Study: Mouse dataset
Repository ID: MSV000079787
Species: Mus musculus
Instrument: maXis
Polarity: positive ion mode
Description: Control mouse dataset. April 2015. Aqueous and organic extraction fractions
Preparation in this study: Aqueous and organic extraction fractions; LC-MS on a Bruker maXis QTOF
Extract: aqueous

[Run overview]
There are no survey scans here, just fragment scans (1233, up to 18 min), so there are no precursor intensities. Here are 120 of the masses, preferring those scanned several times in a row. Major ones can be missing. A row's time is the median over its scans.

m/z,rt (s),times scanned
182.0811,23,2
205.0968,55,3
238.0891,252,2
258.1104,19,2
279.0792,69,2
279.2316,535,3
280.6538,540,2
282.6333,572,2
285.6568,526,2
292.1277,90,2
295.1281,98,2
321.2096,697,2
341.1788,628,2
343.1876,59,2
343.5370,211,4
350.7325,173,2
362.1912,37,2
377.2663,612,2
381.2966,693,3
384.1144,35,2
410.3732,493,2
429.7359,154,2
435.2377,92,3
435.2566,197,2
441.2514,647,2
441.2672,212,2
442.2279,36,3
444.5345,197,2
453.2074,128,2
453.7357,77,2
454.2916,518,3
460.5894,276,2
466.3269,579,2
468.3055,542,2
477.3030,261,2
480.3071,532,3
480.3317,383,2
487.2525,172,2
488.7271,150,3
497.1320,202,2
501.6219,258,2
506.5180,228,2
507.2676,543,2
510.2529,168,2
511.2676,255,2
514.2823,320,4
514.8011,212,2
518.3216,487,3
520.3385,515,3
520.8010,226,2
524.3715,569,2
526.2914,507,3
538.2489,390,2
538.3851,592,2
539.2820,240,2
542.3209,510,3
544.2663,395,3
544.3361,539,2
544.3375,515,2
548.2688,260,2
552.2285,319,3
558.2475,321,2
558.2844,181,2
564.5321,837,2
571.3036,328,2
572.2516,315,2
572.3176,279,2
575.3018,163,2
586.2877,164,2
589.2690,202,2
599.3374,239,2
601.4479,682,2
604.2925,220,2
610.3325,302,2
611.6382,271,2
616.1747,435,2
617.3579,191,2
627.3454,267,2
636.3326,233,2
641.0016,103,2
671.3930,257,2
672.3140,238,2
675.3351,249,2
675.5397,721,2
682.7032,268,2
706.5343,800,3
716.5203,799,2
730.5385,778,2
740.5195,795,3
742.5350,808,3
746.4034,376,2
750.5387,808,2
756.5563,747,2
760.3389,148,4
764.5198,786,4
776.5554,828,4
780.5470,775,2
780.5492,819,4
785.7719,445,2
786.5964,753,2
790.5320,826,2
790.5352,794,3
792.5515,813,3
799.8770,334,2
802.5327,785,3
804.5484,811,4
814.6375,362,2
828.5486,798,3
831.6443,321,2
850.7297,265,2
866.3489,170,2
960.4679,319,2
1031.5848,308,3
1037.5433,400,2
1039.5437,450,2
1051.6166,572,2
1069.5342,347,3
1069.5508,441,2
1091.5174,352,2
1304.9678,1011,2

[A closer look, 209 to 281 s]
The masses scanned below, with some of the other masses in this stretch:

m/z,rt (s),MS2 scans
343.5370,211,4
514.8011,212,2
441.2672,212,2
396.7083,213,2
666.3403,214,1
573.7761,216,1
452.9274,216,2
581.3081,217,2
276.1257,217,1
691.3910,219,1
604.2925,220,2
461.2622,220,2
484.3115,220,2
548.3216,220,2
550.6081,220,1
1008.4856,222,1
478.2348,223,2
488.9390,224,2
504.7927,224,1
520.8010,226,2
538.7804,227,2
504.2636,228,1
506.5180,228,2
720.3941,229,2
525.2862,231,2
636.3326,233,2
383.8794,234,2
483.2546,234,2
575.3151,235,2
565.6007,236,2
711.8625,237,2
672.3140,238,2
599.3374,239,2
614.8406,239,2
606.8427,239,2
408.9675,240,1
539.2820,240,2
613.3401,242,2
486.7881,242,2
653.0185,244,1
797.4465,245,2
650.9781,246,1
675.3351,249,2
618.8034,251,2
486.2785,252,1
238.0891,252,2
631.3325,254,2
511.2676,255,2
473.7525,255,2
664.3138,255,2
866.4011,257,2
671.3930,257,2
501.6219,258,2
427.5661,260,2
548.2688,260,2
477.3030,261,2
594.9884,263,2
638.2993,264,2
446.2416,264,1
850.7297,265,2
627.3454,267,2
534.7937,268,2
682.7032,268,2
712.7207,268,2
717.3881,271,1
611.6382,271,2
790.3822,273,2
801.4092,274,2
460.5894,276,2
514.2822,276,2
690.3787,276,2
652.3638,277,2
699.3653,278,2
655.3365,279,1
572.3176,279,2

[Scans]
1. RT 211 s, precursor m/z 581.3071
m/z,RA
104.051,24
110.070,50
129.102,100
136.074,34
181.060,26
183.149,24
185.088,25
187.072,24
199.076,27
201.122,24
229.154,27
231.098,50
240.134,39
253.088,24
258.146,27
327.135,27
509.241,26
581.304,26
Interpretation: Formula: undetermined. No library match.

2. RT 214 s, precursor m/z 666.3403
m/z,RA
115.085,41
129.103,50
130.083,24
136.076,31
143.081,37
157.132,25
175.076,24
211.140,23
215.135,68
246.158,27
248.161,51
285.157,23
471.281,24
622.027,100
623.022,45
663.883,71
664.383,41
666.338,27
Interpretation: By mass alone: 115.085 C5H11N2O+. Formula: undetermined. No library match.

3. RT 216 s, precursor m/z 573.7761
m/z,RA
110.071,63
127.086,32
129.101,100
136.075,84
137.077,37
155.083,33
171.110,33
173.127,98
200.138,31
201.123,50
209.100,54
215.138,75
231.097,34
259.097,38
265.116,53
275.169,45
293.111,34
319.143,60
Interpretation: Formula: undetermined. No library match.

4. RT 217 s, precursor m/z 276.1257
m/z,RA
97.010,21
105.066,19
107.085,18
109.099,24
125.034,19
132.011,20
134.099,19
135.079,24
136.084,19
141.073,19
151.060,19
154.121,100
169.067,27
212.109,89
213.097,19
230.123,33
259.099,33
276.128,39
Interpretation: Ion formula probably C12H22NO4S+.
Peak assignments:
  97.010: C5H5S+
  107.085: C8H11+
  109.099: C8H13+
  132.011: C4H6NO2S+
  134.099: C6H16NS+
  135.079: C9H11O+
  141.073: C8H13S+
  154.121: C9H16NO+
  169.067: C9H13OS+
  212.109: C11H18NOS+
  259.099: C12H19O4S+
  276.128: C12H22NO4S+ (precursor)

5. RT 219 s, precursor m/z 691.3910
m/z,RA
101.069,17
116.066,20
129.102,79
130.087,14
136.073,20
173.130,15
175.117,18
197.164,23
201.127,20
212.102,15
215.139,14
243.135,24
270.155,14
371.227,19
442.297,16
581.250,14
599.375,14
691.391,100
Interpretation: By mass alone: 130.087 C6H12NO2+, 101.069 C4H9N2O+. Formula: undetermined. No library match.

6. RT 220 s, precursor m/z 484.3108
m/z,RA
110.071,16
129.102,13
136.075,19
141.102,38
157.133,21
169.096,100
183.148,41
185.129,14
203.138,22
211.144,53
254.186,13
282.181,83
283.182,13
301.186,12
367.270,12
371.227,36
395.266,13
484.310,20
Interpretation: Ion C23H42N5O6+, likely [M+H]+ of C23H41N5O6; structure open.
Peak assignments:
  110.071: C5H8N3+
  136.075: C8H10NO+
  141.102: C7H13N2O+
  157.133: C8H17N2O+
  169.096: C8H13N2O2+
  183.148: C10H19N2O+
  185.129: C9H17N2O2+
  203.138: C9H19N2O3+
  211.144: C11H19N2O2+
  282.181: C14H24N3O3+
  301.186: C13H25N4O4+
  367.270: C19H35N4O3+
  371.227: C17H31N4O5+
  395.266: C20H35N4O4+
  484.310: C23H42N5O6+ (precursor)

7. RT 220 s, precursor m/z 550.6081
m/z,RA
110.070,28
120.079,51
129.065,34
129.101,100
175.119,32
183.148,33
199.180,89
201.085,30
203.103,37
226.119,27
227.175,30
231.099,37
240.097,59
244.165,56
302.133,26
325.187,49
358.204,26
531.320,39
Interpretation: Formula: undetermined. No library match.

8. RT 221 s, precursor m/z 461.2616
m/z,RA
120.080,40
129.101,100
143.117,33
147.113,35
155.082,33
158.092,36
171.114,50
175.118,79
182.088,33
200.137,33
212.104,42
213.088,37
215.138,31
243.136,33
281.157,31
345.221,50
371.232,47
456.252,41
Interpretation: Ion formula probably C20H37N4O8+. The call may need more than this one scan.
Peak assignments:
  143.117: C7H15N2O+
  147.113: C6H15N2O2+
  155.082: C7H11N2O2+
  158.092: C6H12N3O2+
  171.114: C13H15+
  175.118: C6H15N4O2+
  200.137: C9H18N3O2+
  215.138: C10H19N2O3+
  243.136: C16H19O2+

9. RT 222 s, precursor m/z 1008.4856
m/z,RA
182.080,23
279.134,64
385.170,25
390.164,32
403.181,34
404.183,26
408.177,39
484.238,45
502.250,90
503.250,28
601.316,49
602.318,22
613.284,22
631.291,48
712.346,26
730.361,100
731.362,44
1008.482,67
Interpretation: Ion formula probably C45H70N9O17+.

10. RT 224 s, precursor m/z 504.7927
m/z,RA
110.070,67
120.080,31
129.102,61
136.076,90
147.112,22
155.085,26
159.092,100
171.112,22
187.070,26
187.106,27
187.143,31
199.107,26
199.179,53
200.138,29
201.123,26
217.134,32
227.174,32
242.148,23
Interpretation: Formula: undetermined. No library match.

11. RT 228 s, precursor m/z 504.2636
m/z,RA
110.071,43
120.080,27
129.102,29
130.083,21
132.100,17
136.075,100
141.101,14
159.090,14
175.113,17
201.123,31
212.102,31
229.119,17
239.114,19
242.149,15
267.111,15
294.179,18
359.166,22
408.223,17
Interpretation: Formula: undetermined. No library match.

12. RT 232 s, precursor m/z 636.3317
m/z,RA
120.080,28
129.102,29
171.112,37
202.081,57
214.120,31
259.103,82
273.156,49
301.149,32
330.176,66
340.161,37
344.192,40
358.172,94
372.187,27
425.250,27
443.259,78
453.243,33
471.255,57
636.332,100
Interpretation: Ion C29H46N7O9+, likely [M+H]+ of C29H45N7O9; structure open. Class: Polypeptides.
Peak assignments:
  171.112: C8H15N2O2+
  636.332: C29H46N7O9+ (precursor)

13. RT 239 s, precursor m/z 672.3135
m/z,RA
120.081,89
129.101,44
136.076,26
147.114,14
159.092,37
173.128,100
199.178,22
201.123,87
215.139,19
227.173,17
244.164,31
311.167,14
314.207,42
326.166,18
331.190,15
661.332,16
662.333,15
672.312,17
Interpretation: Formula: undetermined. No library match.

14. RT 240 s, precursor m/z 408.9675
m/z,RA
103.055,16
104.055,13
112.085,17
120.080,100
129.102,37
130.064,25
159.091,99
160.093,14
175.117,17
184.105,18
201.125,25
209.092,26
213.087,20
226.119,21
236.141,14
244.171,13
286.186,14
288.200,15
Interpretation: Formula: undetermined. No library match.

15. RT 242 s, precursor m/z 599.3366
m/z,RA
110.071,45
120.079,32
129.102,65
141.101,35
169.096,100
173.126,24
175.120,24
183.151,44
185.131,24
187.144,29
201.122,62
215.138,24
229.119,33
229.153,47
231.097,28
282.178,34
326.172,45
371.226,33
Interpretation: Ion C27H47N6O9+, likely [M+H]+ of C27H46N6O9; structure open. A better scan would help confirm this.
Peak assignments:
  110.071: C5H8N3+
  141.101: C7H13N2O+
  169.096: C8H13N2O2+
  185.131: C14H17+
  187.144: C9H19N2O2+
  201.122: C9H17N2O3+
  215.138: C10H19N2O3+
  229.153: C11H21N2O3+

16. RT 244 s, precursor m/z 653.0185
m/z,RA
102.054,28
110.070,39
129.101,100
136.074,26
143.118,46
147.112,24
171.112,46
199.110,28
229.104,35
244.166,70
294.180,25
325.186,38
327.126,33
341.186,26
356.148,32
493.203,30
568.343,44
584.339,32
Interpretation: By mass alone: 102.054 C4H8NO2+. Formula: undetermined. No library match.

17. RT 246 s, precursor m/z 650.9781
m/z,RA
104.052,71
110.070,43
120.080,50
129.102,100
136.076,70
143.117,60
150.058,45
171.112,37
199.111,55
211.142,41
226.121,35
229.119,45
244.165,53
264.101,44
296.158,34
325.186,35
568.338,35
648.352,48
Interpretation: Formula: undetermined. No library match.

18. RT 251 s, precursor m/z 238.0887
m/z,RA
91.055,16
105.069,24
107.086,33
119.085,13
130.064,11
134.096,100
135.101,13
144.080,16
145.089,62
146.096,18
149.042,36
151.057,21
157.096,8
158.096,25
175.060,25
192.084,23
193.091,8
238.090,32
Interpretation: Ion C12H16NO2S+, likely [M+H]+ of C12H15NO2S; structure open.
Candidates for C12H15NO2S [M+H]+, with the chance of each:
  2-(3,4-dimethylphenyl)-1,3-thiazolidine-4-carboxylic acid, Cc1ccc(C2NC(C(=O)O)CS2)cc1C, p=0.16
  2-(3,5-dimethylphenyl)-1,3-thiazolidine-4-carboxylic acid, Cc1cc(C)cc(C2NC(C(=O)O)CS2)c1, p=0.16
  something else, p=0.68
Peak assignments:
  91.055: C7H7+
  105.069: C8H9+
  107.086: C8H11+
  119.085: C9H11+
  130.064: C9H8N+
  134.096: C9H12N+
  144.080: C10H10N+
  146.096: C10H12N+
  149.042: C9H9S+
  151.057: C9H11S+
  158.096: C11H12N+
  192.084: C11H14NS+
  238.090: C12H16NO2S+ (precursor)

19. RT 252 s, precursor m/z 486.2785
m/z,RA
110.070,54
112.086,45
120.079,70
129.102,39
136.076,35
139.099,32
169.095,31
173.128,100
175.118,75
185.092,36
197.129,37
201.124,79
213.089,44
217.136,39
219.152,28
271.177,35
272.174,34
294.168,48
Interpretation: Formula: undetermined. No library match.

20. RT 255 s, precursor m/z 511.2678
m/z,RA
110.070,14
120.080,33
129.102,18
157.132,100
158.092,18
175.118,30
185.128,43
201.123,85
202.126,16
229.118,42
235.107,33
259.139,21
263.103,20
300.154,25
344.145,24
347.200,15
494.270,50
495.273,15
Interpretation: Formula: undetermined. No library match.

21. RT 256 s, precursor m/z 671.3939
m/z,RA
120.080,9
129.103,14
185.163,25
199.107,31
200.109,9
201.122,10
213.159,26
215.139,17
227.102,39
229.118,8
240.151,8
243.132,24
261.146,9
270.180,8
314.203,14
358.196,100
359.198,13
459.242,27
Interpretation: Ion C31H55N6O10+, likely [M+H]+ of C31H54N6O10; structure open.
Peak assignments:
  185.163: C10H21N2O+
  199.107: C9H15N2O3+
  201.122: C9H17N2O3+
  213.159: C11H21N2O2+
  215.139: C10H19N2O3+
  240.151: C15H18N3+
  270.180: C13H24N3O3+

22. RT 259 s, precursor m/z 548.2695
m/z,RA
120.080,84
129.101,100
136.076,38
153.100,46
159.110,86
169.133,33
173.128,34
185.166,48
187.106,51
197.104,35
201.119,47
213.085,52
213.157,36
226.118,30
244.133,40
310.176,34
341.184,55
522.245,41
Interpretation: Formula: undetermined. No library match.

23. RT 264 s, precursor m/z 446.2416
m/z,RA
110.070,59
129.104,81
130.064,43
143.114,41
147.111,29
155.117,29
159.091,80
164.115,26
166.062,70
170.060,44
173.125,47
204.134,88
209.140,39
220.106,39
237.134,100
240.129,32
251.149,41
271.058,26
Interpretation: By mass alone: 147.111 C6H15N2O2+. Formula: undetermined. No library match.

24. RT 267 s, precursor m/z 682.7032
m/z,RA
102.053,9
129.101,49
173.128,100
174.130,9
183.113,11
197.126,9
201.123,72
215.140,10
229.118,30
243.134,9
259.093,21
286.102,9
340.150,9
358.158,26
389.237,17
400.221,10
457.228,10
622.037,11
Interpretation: By mass alone: 102.053 C4H8NO2+. Formula: undetermined. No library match.

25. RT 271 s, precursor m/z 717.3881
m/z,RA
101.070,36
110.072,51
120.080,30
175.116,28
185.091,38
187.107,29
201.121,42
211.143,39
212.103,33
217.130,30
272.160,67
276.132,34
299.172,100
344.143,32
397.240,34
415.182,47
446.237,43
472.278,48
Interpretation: By mass alone: 101.070 C4H9N2O+. Formula: undetermined. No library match.

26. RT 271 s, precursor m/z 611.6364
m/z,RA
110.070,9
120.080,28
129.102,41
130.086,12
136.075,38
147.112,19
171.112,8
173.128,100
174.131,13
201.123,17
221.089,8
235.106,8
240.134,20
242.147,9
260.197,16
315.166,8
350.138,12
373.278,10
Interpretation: Formula: undetermined. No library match.

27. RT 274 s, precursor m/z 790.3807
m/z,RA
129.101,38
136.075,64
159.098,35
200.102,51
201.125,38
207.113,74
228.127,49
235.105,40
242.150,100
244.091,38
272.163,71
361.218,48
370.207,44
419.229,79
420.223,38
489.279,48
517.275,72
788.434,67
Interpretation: Formula: undetermined. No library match.

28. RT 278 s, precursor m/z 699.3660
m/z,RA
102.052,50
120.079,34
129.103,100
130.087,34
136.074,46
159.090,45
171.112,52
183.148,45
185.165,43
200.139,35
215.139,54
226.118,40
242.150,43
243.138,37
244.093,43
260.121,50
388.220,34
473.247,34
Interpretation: By mass alone: 130.087 C6H12NO2+. Formula: undetermined. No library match.

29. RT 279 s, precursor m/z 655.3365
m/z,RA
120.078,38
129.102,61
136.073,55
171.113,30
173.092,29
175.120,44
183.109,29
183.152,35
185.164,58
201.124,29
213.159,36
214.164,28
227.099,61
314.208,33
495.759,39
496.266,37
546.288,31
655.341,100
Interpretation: Ion C31H48N6NaO8+, likely [M+Na]+ of C31H48N6O8; structure open. Another ion of the same compound would help confirm this.
Peak assignments:
  185.164: C10H21N2O+
  655.341: C31H48N6NaO8+ (precursor)

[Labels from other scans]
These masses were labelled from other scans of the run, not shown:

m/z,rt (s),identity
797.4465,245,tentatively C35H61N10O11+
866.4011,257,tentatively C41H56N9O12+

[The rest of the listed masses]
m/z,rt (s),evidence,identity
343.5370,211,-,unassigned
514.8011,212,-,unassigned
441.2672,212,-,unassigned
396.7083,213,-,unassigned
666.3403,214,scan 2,unassigned
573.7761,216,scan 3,unassigned
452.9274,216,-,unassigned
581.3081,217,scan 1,unassigned
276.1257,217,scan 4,tentatively C12H22NO4S+
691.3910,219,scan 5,unassigned
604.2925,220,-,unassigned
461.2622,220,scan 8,tentatively C20H37N4O8+
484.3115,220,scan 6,probably C23H41N5O6 [M+H]+
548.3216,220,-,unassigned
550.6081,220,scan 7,unassigned
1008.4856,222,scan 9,tentatively C45H70N9O17+
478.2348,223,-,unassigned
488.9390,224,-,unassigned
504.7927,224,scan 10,unassigned
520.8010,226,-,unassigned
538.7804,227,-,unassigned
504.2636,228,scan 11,unassigned
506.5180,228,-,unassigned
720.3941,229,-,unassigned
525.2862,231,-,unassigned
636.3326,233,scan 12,probably C29H45N7O9 [M+H]+
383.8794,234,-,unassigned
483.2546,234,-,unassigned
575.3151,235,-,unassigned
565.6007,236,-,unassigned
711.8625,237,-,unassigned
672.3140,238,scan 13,unassigned
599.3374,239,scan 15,probably C27H46N6O9 [M+H]+
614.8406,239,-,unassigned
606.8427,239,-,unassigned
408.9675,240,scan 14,unassigned
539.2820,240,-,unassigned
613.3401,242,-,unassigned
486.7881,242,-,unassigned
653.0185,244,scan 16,unassigned
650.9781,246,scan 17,unassigned
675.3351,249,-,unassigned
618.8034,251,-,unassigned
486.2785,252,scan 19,unassigned
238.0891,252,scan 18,probably C12H15NO2S [M+H]+
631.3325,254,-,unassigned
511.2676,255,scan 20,unassigned
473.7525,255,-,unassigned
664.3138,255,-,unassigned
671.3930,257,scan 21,probably C31H54N6O10 [M+H]+
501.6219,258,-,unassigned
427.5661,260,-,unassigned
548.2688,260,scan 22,unassigned
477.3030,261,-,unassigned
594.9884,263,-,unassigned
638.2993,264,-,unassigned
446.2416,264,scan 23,unassigned
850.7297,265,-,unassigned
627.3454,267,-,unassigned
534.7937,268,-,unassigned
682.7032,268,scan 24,unassigned
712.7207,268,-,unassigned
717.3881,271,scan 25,unassigned
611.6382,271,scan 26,unassigned
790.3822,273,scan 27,unassigned
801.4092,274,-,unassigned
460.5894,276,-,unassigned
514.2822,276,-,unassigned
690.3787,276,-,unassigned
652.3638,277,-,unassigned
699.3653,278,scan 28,unassigned
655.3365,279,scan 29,probably C31H48N6O8 [M+Na]+
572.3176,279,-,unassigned